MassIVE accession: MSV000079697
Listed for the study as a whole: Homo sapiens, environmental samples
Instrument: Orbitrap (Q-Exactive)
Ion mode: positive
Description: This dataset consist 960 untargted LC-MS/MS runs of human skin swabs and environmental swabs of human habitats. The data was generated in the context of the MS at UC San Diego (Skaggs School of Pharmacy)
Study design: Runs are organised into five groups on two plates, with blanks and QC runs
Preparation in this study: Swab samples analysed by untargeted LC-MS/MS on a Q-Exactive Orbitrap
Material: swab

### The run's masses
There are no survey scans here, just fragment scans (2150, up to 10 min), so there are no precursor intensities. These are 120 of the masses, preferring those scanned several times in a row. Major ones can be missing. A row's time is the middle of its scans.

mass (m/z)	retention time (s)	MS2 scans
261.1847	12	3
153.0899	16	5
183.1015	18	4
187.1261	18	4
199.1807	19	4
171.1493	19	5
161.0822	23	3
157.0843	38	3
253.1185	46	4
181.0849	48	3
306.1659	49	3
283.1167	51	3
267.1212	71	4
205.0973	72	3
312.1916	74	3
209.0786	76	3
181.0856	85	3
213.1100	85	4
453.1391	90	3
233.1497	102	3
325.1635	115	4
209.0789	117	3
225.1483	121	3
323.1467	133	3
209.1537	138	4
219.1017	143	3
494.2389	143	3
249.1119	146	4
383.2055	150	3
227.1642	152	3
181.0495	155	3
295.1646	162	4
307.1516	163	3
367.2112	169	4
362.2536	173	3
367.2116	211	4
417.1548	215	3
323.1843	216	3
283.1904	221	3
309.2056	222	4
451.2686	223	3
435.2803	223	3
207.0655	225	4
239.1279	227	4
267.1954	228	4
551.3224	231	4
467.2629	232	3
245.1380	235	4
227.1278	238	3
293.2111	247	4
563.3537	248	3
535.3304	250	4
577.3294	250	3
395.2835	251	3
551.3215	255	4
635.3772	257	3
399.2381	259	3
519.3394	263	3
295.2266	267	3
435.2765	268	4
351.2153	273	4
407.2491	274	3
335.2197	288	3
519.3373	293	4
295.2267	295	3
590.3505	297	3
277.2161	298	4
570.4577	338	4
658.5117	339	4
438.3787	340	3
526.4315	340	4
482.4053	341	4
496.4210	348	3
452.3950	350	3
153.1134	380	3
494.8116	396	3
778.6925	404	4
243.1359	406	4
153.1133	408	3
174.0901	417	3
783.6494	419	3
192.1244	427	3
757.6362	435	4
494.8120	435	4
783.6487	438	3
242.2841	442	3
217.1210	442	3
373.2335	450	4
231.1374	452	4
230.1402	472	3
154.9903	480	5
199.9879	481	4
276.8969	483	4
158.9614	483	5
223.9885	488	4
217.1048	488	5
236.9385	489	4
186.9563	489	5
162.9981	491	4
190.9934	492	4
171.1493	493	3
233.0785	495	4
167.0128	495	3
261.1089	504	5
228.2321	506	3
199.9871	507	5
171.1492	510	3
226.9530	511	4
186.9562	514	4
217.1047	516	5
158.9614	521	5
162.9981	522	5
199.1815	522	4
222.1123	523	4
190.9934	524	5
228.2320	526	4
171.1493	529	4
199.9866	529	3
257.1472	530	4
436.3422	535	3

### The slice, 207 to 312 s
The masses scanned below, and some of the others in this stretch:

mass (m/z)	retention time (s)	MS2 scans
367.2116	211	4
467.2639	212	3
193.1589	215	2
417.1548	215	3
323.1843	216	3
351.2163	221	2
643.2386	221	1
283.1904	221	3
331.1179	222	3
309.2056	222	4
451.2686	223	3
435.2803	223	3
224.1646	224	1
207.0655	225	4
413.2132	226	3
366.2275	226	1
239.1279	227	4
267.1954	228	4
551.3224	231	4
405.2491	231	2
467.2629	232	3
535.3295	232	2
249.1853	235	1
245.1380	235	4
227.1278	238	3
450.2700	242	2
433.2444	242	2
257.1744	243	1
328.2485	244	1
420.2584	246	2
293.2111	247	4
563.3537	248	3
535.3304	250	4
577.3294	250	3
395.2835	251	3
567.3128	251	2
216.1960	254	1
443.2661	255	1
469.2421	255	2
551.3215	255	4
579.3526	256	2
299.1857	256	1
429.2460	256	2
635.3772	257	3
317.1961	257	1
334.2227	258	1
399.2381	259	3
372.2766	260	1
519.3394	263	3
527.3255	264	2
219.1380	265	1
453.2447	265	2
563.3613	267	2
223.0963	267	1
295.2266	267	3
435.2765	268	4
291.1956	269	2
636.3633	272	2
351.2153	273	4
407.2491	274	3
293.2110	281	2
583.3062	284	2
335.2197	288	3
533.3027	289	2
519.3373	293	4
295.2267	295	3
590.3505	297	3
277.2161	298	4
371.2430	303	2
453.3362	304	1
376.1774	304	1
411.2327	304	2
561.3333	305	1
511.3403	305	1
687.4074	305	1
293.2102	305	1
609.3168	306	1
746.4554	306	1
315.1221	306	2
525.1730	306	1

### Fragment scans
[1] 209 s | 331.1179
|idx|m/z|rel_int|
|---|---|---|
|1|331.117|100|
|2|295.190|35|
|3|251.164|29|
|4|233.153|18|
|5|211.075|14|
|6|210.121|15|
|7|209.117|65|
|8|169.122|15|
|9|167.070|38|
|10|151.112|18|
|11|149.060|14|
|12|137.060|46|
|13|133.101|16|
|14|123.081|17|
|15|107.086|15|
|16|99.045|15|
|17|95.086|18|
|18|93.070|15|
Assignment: Ion formula C18H19O6+; adduct and structure open. A better scan would help confirm this.
Peak formulas, by exact mass: m/z 331.117 precursor | m/z 211.075 C14H11O2+ | m/z 167.070 C9H11O3+ | m/z 151.112 C10H15O+ | m/z 149.060 C9H9O2+ | m/z 137.060 C8H9O2+ | m/z 133.101 C10H13+ | m/z 107.086 C8H11+ | m/z 99.045 C5H7O2+ | m/z 95.086 C7H11+ | m/z 93.070 C7H9+

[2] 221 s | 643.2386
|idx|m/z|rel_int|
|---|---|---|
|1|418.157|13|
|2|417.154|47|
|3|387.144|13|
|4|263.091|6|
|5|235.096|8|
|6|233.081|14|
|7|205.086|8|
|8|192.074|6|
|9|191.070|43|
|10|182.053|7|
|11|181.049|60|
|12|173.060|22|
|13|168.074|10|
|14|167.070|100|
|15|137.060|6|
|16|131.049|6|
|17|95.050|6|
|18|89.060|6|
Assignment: Ion C33H39O13+, likely [M+H]+ of C33H38O13; structure open. Likely class: Furanoid lignans.
Peak formulas, by exact mass: m/z 417.154 C22H25O8+ | m/z 387.144 C21H23O7+ | m/z 263.091 C14H15O5+ | m/z 235.096 C13H15O4+ | m/z 233.081 C13H13O4+ | m/z 205.086 C12H13O3+ | m/z 191.070 C11H11O3+ | m/z 181.049 C9H9O4+ | m/z 173.060 C11H9O2+ | m/z 167.070 C9H11O3+ | m/z 137.060 C8H9O2+ | m/z 131.049 C9H7O+ | m/z 95.050 C6H7O+ | m/z 89.060 C4H9O2+

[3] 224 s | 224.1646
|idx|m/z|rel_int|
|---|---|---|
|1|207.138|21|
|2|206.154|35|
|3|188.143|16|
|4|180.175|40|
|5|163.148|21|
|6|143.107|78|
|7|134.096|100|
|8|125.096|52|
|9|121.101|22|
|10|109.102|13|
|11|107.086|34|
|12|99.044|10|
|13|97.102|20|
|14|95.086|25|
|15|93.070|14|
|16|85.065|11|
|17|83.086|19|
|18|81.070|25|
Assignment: Ion formula C13H22NO2+; adduct and structure open.
Peak formulas, by exact mass: m/z 207.138 C13H19O2+ (loss of NH3) | m/z 206.154 C13H20NO+ (loss of H2O) | m/z 188.143 C13H18N+ (loss of 2 H2O) | m/z 180.175 C12H22N+ (loss of CO2) | m/z 163.148 C12H19+ (loss of CH3NO2) | m/z 143.107 C8H15O2+ (loss of C5H7N) | m/z 134.096 C9H12N+ (loss of C4H10O2) | m/z 121.101 C9H13+ | m/z 109.102 C8H13+ | m/z 107.086 C8H11+ | m/z 99.044 C5H7O2+ | m/z 97.102 C7H13+ | m/z 95.086 C7H11+ | m/z 93.070 C7H9+ | m/z 85.065 C5H9O+ | m/z 83.086 C6H11+ | m/z 81.070 C6H9+

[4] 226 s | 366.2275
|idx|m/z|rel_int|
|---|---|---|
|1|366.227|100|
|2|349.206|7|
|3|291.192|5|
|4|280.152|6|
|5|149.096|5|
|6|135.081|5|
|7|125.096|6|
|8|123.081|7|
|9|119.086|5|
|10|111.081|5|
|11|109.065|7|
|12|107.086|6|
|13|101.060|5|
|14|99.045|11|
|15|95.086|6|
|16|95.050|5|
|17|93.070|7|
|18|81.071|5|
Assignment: Ion formula C20H32NO5+; adduct and structure open.
Peak formulas, by exact mass: m/z 366.227 precursor | m/z 149.096 C10H13O+ | m/z 119.086 C9H11+ | m/z 111.081 C7H11O+ | m/z 109.065 C7H9O+ | m/z 107.086 C8H11+ | m/z 101.060 C5H9O2+ | m/z 99.045 C5H7O2+ | m/z 95.086 C7H11+ | m/z 95.050 C6H7O+ | m/z 93.070 C7H9+ | m/z 81.071 C6H9+

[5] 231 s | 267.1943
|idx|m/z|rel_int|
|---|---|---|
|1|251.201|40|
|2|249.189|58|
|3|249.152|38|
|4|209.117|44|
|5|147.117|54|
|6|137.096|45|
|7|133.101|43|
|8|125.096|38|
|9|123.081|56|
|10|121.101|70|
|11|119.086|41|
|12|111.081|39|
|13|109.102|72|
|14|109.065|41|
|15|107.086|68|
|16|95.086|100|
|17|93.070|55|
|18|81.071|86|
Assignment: Ion formula C16H27O3+; adduct and structure open.
Peak formulas, by exact mass: m/z 209.117 C12H17O3+ (loss of C4H10) | m/z 147.117 C11H15+ | m/z 137.096 C9H13O+ | m/z 133.101 C10H13+ | m/z 121.101 C9H13+ | m/z 119.086 C9H11+ | m/z 111.081 C7H11O+ | m/z 109.102 C8H13+ | m/z 109.065 C7H9O+ | m/z 107.086 C8H11+ | m/z 95.086 C7H11+ | m/z 93.070 C7H9+ | m/z 81.071 C6H9+

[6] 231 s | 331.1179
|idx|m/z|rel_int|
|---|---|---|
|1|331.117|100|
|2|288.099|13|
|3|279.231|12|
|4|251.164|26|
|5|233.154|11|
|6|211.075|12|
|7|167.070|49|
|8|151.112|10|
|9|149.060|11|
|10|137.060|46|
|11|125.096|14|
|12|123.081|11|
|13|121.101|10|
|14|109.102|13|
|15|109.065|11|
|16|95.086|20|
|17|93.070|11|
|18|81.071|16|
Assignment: Ion formula C18H19O6+; adduct and structure open.
Peak formulas, by exact mass: m/z 331.117 precursor | m/z 288.099 C16H16O5+• | m/z 211.075 C14H11O2+ | m/z 167.070 C9H11O3+ | m/z 151.112 C10H15O+ | m/z 149.060 C9H9O2+ | m/z 137.060 C8H9O2+ | m/z 121.101 C9H13+ | m/z 109.102 C8H13+ | m/z 109.065 C7H9O+ | m/z 95.086 C7H11+ | m/z 93.070 C7H9+ | m/z 81.071 C6H9+

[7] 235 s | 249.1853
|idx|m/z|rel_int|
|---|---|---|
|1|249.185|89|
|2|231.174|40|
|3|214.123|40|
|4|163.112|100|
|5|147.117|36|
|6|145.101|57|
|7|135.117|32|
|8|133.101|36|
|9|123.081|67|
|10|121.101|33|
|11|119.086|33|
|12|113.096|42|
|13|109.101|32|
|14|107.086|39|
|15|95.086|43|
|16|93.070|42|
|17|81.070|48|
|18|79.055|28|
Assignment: Ion formula C16H25O2+; adduct and structure open.
Peak formulas, by exact mass: m/z 249.185 precursor | m/z 231.174 C16H23O+ (loss of H2O) | m/z 163.112 C11H15O+ (loss of C5H10O) | m/z 147.117 C11H15+ | m/z 145.101 C11H13+ | m/z 135.117 C10H15+ | m/z 133.101 C10H13+ | m/z 121.101 C9H13+ | m/z 119.086 C9H11+ | m/z 113.096 C7H13O+ | m/z 109.101 C8H13+ | m/z 107.086 C8H11+ | m/z 95.086 C7H11+ | m/z 93.070 C7H9+ | m/z 81.070 C6H9+ | m/z 79.055 C6H7+

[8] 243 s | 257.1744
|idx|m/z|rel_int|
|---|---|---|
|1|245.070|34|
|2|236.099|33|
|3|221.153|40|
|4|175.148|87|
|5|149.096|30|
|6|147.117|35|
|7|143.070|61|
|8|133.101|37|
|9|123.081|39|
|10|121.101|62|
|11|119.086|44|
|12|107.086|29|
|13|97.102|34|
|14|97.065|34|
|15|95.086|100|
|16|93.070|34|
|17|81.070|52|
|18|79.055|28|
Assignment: Ion formula C14H25O4+; adduct and structure open.
Peak formulas, by exact mass: m/z 221.153 C14H21O2+ (loss of 2 H2O) | m/z 175.148 C13H19+ | m/z 147.117 C11H15+ | m/z 143.070 C7H11O3+ | m/z 133.101 C10H13+ | m/z 121.101 C9H13+ | m/z 119.086 C9H11+ | m/z 107.086 C8H11+ | m/z 97.102 C7H13+ | m/z 97.065 C6H9O+ | m/z 95.086 C7H11+ | m/z 93.070 C7H9+ | m/z 81.070 C6H9+ | m/z 79.055 C6H7+

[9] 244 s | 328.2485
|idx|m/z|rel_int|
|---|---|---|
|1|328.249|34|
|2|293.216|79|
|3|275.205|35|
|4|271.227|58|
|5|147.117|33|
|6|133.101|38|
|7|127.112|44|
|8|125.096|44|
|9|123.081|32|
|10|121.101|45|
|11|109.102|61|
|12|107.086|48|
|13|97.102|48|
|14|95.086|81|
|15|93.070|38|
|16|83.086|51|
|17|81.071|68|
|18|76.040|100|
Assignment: Ion formula C18H34NO4+; adduct and structure open. Likely class: Carboxylic acids and derivatives.
Peak formulas, by exact mass: m/z 328.249 precursor | m/z 271.227 C16H31O3+ (loss of C2H3NO) | m/z 147.117 C11H15+ | m/z 133.101 C10H13+ | m/z 127.112 C8H15O+ | m/z 121.101 C9H13+ | m/z 109.102 C8H13+ | m/z 107.086 C8H11+ | m/z 97.102 C7H13+ | m/z 95.086 C7H11+ | m/z 93.070 C7H9+ | m/z 83.086 C6H11+ | m/z 81.071 C6H9+ | m/z 76.040 C2H6NO2+

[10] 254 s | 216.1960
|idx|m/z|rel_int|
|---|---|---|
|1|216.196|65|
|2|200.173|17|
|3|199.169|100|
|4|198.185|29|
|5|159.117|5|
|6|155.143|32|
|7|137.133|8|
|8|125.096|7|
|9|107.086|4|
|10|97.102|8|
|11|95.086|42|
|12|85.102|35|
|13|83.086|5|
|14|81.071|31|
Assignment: Ion C12H26NO2+, likely [M+H]+ of C12H25NO2; structure open. Likely class: Organonitrogen compounds.
Peak formulas, by exact mass: m/z 216.196 precursor | m/z 199.169 C12H23O2+ (loss of NH3) | m/z 198.185 C12H24NO+ (loss of H2O) | m/z 155.143 C10H19O+ (loss of C2H7NO) | m/z 137.133 C10H17+ | m/z 107.086 C8H11+ | m/z 97.102 C7H13+ | m/z 95.086 C7H11+ | m/z 85.102 C6H13+ | m/z 83.086 C6H11+ | m/z 81.071 C6H9+
Structure candidates for C12H25NO2 [M+H]+, most likely first: 0.46 NAE 10:0, CCCCCCCCCC(=O)NCCO | 0.06 2-aminoethyl decanoate, CCCCCCCCCC(=O)OCCN | 0.48 something else

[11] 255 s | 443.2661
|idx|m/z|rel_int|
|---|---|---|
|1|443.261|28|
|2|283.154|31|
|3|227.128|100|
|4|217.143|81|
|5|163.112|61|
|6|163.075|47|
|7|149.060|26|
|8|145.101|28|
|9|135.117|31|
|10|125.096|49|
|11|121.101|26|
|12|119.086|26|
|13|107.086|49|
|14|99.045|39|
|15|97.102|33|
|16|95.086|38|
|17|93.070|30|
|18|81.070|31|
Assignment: Ion C23H39O8+, likely [M+H]+ of C23H38O8; structure open.
Peak formulas, by exact mass: m/z 443.261 precursor | m/z 283.154 C15H23O5+ | m/z 227.128 C12H19O4+ | m/z 217.143 C11H21O4+ | m/z 163.112 C11H15O+ | m/z 163.075 C10H11O2+ | m/z 149.060 C9H9O2+ | m/z 145.101 C11H13+ | m/z 135.117 C10H15+ | m/z 121.101 C9H13+ | m/z 119.086 C9H11+ | m/z 107.086 C8H11+ | m/z 99.045 C5H7O2+ | m/z 97.102 C7H13+ | m/z 95.086 C7H11+ | m/z 93.070 C7H9+ | m/z 81.070 C6H9+

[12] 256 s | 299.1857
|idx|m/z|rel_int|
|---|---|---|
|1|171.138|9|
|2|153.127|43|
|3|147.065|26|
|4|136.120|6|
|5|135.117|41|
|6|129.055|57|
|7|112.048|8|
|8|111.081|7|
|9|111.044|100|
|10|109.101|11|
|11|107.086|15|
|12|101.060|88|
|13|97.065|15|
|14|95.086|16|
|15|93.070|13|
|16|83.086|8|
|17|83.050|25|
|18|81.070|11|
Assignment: Ion formula C16H27O5+; adduct and structure open.
Peak formulas, by exact mass: m/z 171.138 C10H19O2+ | m/z 153.127 C10H17O+ | m/z 147.065 C6H11O4+ | m/z 135.117 C10H15+ | m/z 129.055 C6H9O3+ | m/z 111.081 C7H11O+ | m/z 111.044 C6H7O2+ | m/z 109.101 C8H13+ | m/z 107.086 C8H11+ | m/z 101.060 C5H9O2+ | m/z 97.065 C6H9O+ | m/z 95.086 C7H11+ | m/z 93.070 C7H9+ | m/z 83.086 C6H11+ | m/z 83.050 C5H7O+ | m/z 81.070 C6H9+

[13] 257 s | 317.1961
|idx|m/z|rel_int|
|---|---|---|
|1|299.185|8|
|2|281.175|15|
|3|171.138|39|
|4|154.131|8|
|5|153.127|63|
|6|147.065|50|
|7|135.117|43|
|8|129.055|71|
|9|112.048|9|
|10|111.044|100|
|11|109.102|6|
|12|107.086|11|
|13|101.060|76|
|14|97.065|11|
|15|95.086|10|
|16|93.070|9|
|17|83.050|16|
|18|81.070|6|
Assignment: Ion C16H29O6+, likely [M+H]+ of C16H28O6; structure open.
Peak formulas, by exact mass: m/z 299.185 C16H27O5+ (loss of H2O) | m/z 281.175 C16H25O4+ (loss of 2 H2O) | m/z 171.138 C10H19O2+ | m/z 153.127 C10H17O+ | m/z 147.065 C6H11O4+ | m/z 135.117 C10H15+ | m/z 129.055 C6H9O3+ | m/z 111.044 C6H7O2+ | m/z 109.102 C8H13+ | m/z 107.086 C8H11+ | m/z 101.060 C5H9O2+ | m/z 97.065 C6H9O+ | m/z 95.086 C7H11+ | m/z 93.070 C7H9+ | m/z 83.050 C5H7O+ | m/z 81.070 C6H9+

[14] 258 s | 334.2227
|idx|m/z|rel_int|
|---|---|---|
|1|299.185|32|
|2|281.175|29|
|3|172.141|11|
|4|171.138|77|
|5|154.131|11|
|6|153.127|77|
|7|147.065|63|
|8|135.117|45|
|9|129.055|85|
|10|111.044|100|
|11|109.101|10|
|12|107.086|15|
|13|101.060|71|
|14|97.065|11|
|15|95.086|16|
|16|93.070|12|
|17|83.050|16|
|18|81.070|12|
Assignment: Elutes with scan 13, and the two masses fit one molecule, C16H28O6, as [M+H]+ there and [M+NH4]+ here. That would make the ion C16H32NO6+.
Peak formulas, by exact mass: m/z 299.185 C16H27O5+ (loss of H2O + NH3) | m/z 281.175 C16H25O4+ (loss of 2 H2O + NH3) | m/z 171.138 C10H19O2+ | m/z 153.127 C10H17O+ | m/z 147.065 C6H11O4+ | m/z 135.117 C10H15+ | m/z 129.055 C6H9O3+ | m/z 111.044 C6H7O2+ | m/z 109.101 C8H13+ | m/z 107.086 C8H11+ | m/z 101.060 C5H9O2+ | m/z 97.065 C6H9O+ | m/z 95.086 C7H11+ | m/z 93.070 C7H9+ | m/z 83.050 C5H7O+ | m/z 81.070 C6H9+
Structure candidates for C16H28O6 [M+NH4]+, most likely first: 0.17 O=C(O)CCCCCCCCCOC(=O)CCCCC(=O)O (in silico) | 0.83 something else

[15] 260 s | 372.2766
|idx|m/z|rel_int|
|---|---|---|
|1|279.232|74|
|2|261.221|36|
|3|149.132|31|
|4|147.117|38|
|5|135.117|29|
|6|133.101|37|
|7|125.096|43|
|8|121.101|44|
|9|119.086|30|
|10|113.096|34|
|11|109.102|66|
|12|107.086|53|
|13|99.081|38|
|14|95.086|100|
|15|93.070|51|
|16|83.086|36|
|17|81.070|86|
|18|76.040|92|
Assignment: Tentative composition C20H38NO5+.
Peak formulas, by exact mass: m/z 279.232 C18H31O2+ (loss of C2H7NO3) | m/z 261.221 C18H29O+ | m/z 149.132 C11H17+ | m/z 147.117 C11H15+ | m/z 135.117 C10H15+ | m/z 133.101 C10H13+ | m/z 121.101 C9H13+ | m/z 119.086 C9H11+ | m/z 113.096 C7H13O+ | m/z 109.102 C8H13+ | m/z 107.086 C8H11+ | m/z 99.081 C6H11O+ | m/z 95.086 C7H11+ | m/z 93.070 C7H9+ | m/z 83.086 C6H11+ | m/z 81.070 C6H9+ | m/z 76.040 C2H6NO2+

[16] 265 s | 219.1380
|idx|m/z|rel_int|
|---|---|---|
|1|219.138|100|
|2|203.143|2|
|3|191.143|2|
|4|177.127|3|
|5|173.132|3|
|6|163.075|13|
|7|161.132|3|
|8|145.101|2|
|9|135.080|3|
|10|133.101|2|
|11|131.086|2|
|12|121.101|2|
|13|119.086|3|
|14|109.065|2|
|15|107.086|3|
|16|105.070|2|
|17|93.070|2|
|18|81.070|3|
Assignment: Ion formula C14H19O2+; adduct and structure open.
Peak formulas, by exact mass: m/z 219.138 precursor | m/z 191.143 C13H19O+ (loss of CO) | m/z 177.127 C12H17O+ (loss of C2H2O) | m/z 173.132 C13H17+ (loss of CH2O2) | m/z 163.075 C10H11O2+ (loss of C4H8) | m/z 161.132 C12H17+ (loss of C2H2O2) | m/z 145.101 C11H13+ (loss of C3H6O2) | m/z 133.101 C10H13+ (loss of C4H6O2) | m/z 131.086 C10H11+ (loss of C4H8O2) | m/z 121.101 C9H13+ (loss of C5H6O2) | m/z 119.086 C9H11+ | m/z 109.065 C7H9O+ | m/z 107.086 C8H11+ | m/z 105.070 C8H9+ | m/z 93.070 C7H9+ | m/z 81.070 C6H9+

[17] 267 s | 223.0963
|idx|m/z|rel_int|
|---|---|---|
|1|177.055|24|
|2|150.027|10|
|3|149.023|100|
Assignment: C12H14O4, seen as [M+H]+; assigned to Diethyl phthalate, CCOC(=O)c1ccccc1C(=O)OCC. Likely class: Benzene and substituted derivatives.
Peak formulas, by exact mass: m/z 177.055 C10H9O3+ (loss of C2H6O) | m/z 149.023 C8H5O3+ (loss of C4H10O)
Structure candidates for C12H14O4 [M+H]+, most likely first: 0.91 Diethyl phthalate, CCOC(=O)c1ccccc1C(=O)OCC | 0.09 something else

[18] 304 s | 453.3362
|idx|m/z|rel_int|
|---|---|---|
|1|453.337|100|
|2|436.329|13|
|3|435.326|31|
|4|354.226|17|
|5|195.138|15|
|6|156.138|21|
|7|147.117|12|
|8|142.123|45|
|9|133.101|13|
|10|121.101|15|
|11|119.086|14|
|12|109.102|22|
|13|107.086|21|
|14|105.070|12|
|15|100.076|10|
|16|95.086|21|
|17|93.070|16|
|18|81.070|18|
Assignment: Ion formula C30H45O3+; adduct and structure open.
Peak formulas, by exact mass: m/z 453.337 precursor | m/z 435.326 C30H43O2+ (loss of H2O) | m/z 195.138 C12H19O2+ | m/z 147.117 C11H15+ | m/z 133.101 C10H13+ | m/z 121.101 C9H13+ | m/z 119.086 C9H11+ | m/z 109.102 C8H13+ | m/z 107.086 C8H11+ | m/z 105.070 C8H9+ | m/z 95.086 C7H11+ | m/z 93.070 C7H9+ | m/z 81.070 C6H9+

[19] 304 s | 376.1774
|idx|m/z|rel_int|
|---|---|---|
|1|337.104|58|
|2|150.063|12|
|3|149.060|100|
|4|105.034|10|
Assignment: Likely Triethylene glycol dibenzoate, O=C(OCCOCCOCCOC(=O)c1ccccc1)c1ccccc1 (C20H22O6, [M+NH4]+). Likely class: Benzene and substituted derivatives.
Peak formulas, by exact mass: m/z 149.060 C9H9O2+ | m/z 105.034 C7H5O+ benzoyl
Structure candidates for C20H22O6 [M+NH4]+, most likely first: 0.88 Triethylene glycol dibenzoate, O=C(OCCOCCOCCOC(=O)c1ccccc1)c1ccccc1 | 0.12 something else

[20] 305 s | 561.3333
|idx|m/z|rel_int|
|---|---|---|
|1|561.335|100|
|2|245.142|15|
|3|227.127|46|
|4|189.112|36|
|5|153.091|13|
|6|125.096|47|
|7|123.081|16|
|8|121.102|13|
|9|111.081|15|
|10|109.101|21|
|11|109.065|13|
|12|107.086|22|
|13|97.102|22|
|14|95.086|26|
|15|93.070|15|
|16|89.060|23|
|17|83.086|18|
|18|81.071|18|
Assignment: By mass alone: 121.102 C9H13+, 111.081 C7H11O+, 109.101 C8H13+, 109.065 C7H9O+, 107.086 C8H11+, 97.102 C7H13+, 95.086 C7H11+, 93.070 C7H9+, 89.060 C4H9O2+, 83.086 C6H11+, 81.071 C6H9+.

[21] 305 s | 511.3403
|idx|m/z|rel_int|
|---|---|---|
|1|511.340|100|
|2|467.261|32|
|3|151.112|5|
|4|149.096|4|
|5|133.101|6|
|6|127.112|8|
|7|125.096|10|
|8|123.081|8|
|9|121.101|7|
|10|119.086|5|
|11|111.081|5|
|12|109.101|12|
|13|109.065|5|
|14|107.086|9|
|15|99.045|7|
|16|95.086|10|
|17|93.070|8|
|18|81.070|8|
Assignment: Tentative composition C30H48NaO5+.
Peak formulas, by exact mass: m/z 511.340 precursor | m/z 151.112 C10H15O+ | m/z 149.096 C10H13O+ | m/z 133.101 C10H13+ | m/z 127.112 C8H15O+ | m/z 121.101 C9H13+ | m/z 119.086 C9H11+ | m/z 111.081 C7H11O+ | m/z 109.101 C8H13+ | m/z 109.065 C7H9O+ | m/z 107.086 C8H11+ | m/z 99.045 C5H7O2+ | m/z 95.086 C7H11+ | m/z 93.070 C7H9+ | m/z 81.070 C6H9+

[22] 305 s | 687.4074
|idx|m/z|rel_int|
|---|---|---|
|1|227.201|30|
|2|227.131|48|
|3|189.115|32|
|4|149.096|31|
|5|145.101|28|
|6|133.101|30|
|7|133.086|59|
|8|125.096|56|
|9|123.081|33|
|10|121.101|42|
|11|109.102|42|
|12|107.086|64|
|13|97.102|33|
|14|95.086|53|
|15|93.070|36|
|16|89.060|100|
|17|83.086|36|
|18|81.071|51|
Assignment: By mass alone: 145.101 C11H13+, 133.101 C10H13+, 133.086 C6H13O3+, 121.101 C9H13+, 109.102 C8H13+, 107.086 C8H11+, 97.102 C7H13+, 95.086 C7H11+, 93.070 C7H9+, 89.060 C4H9O2+, 83.086 C6H11+, 81.071 C6H9+.

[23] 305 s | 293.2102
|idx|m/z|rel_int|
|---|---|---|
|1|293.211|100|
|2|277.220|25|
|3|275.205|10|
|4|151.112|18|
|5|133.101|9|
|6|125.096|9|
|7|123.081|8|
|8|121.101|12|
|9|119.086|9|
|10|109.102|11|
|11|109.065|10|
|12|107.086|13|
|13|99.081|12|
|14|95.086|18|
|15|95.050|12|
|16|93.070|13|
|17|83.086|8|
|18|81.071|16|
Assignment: Ion formula C18H29O3+; adduct and structure open. Likely class: Fatty Acyls.
Peak formulas, by exact mass: m/z 293.211 precursor | m/z 151.112 C10H15O+ | m/z 133.101 C10H13+ | m/z 121.101 C9H13+ | m/z 119.086 C9H11+ | m/z 109.102 C8H13+ | m/z 109.065 C7H9O+ | m/z 107.086 C8H11+ | m/z 99.081 C6H11O+ | m/z 95.086 C7H11+ | m/z 95.050 C6H7O+ | m/z 93.070 C7H9+ | m/z 83.086 C6H11+ | m/z 81.071 C6H9+

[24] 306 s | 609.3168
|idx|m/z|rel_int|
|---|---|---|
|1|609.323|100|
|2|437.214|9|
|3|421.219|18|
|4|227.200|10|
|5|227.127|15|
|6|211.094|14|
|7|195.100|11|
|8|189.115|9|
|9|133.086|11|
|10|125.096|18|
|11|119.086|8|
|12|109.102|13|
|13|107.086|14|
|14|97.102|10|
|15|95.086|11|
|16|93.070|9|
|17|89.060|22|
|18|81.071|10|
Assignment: By mass alone: 133.086 C6H13O3+, 119.086 C9H11+, 109.102 C8H13+, 107.086 C8H11+, 97.102 C7H13+, 95.086 C7H11+, 93.070 C7H9+, 89.060 C4H9O2+, 81.071 C6H9+.

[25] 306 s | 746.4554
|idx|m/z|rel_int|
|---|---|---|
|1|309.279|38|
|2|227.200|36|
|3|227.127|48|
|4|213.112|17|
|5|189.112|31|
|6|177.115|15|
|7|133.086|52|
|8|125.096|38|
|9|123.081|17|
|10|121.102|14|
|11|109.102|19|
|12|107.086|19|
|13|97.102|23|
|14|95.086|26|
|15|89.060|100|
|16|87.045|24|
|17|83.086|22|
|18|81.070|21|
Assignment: By mass alone: 133.086 C6H13O3+, 121.102 C9H13+, 109.102 C8H13+, 107.086 C8H11+, 97.102 C7H13+, 95.086 C7H11+, 89.060 C4H9O2+, 87.045 C4H7O2+, 83.086 C6H11+, 81.070 C6H9+. Ranked ion formulas (unconfirmed): C34H68NO16+, score 0.11.

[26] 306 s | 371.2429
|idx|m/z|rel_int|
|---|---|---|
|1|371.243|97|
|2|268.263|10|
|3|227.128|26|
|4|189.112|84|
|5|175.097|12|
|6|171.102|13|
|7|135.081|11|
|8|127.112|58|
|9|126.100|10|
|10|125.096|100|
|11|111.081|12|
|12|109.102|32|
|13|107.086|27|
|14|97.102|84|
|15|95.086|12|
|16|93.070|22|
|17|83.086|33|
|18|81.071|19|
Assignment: Ion C20H35O6+, likely [M+H]+ of C20H34O6; structure open.
Peak formulas, by exact mass: m/z 371.243 precursor | m/z 227.128 C12H19O4+ | m/z 189.112 C9H17O4+ | m/z 175.097 C8H15O4+ | m/z 171.102 C9H15O3+ | m/z 127.112 C8H15O+ | m/z 111.081 C7H11O+ | m/z 109.102 C8H13+ | m/z 107.086 C8H11+ | m/z 97.102 C7H13+ | m/z 95.086 C7H11+ | m/z 93.070 C7H9+ | m/z 83.086 C6H11+ | m/z 81.071 C6H9+

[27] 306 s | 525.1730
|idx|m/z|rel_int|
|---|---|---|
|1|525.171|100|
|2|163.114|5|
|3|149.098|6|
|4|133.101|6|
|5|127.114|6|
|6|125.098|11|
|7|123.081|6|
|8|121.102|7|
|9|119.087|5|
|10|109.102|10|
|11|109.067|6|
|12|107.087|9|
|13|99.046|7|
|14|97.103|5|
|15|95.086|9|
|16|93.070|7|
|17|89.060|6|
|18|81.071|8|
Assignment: Ion formula C26H30NaO10+; adduct and structure open. Another ion of the same compound would help confirm this.

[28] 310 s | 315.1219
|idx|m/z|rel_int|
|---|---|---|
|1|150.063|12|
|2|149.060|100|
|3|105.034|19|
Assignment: [M+H]+ of C18H18O5; probably Diethylene glycol dibenzoate, O=C(OCCOCCOC(=O)c1ccccc1)c1ccccc1 or a near isomer.
Peak formulas, by exact mass: m/z 149.060 C9H9O2+ | m/z 105.034 C7H5O+
Structure candidates for C18H18O5 [M+H]+, most likely first: 0.42 Diethylene glycol dibenzoate, O=C(OCCOCCOC(=O)c1ccccc1)c1ccccc1 | 0.58 something else

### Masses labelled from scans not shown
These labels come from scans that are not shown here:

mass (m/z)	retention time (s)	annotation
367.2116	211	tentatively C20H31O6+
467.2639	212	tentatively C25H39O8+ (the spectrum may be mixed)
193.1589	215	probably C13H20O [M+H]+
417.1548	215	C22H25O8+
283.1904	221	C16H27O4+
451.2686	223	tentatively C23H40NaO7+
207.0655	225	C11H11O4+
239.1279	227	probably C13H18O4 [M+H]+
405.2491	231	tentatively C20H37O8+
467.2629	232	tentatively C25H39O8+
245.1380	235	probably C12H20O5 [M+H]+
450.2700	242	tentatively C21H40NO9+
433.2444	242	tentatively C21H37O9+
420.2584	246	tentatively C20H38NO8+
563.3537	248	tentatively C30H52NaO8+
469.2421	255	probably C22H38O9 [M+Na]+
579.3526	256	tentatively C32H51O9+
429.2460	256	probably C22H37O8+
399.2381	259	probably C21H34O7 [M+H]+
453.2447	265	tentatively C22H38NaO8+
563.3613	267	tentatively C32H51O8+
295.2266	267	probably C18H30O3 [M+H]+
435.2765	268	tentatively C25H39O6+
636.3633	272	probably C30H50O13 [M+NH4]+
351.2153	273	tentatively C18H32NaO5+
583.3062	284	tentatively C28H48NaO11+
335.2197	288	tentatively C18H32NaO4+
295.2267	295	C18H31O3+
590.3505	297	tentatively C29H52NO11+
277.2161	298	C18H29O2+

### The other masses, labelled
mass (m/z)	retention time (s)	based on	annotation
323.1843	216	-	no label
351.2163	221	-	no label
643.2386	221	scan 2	probably C33H38O13 [M+H]+
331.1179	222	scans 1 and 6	probably C18H19O6+
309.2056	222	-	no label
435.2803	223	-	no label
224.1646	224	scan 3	C13H22NO2+
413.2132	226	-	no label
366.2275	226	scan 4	C20H32NO5+
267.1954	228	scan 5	C16H27O3+
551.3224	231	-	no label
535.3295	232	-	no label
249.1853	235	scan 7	C16H25O2+
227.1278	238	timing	probably [M+H-H2O]+ of the molecule that gives 245.1380 (C12H20O5)
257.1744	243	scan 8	C14H25O4+
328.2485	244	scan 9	C18H34NO4+
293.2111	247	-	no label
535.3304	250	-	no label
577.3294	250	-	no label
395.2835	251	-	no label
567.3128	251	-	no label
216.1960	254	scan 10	probably C12H25NO2 [M+H]+
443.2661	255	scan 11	probably C23H38O8 [M+H]+
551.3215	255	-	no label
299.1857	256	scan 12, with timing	probably [M+H-H2O]+ of the molecule that gives 317.1961 (C16H28O6)
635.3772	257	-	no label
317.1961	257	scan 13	probably C16H28O6 [M+H]+
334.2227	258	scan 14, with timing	probably [M+NH4]+ of the molecule that gives 317.1961 (C16H28O6)
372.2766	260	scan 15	tentatively C20H38NO5+
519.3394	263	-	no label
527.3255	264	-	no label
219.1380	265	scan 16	C14H19O2+
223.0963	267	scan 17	Diethyl phthalate, C12H14O4 [M+H]+, usually a lab contaminant
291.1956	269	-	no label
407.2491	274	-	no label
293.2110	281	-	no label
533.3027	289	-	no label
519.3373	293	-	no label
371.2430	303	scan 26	probably C20H34O6 [M+H]+
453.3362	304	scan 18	C30H45O3+
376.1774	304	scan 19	likely Triethylene glycol dibenzoate, C20H22O6 [M+NH4]+, usually a lab contaminant
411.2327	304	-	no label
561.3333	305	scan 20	no label
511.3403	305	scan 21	tentatively C30H48NaO5+
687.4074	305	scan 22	no label
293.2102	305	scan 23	C18H29O3+
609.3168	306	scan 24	no label
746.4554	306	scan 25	no label
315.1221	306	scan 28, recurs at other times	likely Diethylene glycol dibenzoate or an isomer, C18H18O5 [M+H]+, usually a lab contaminant (perhaps background, or a peak's tail)
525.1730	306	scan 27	probably C26H30NaO10+

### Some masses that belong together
- At 235 s, 2 masses probably come from one molecule, C12H20O5: 245.1380 [M+H]+ and 227.1278 [M+H-H2O]+.
- At 257 s, 3 masses probably come from one molecule, C16H28O6: 317.1961 [M+H]+, 334.2227 [M+NH4]+ and 299.1857 [M+H-H2O]+.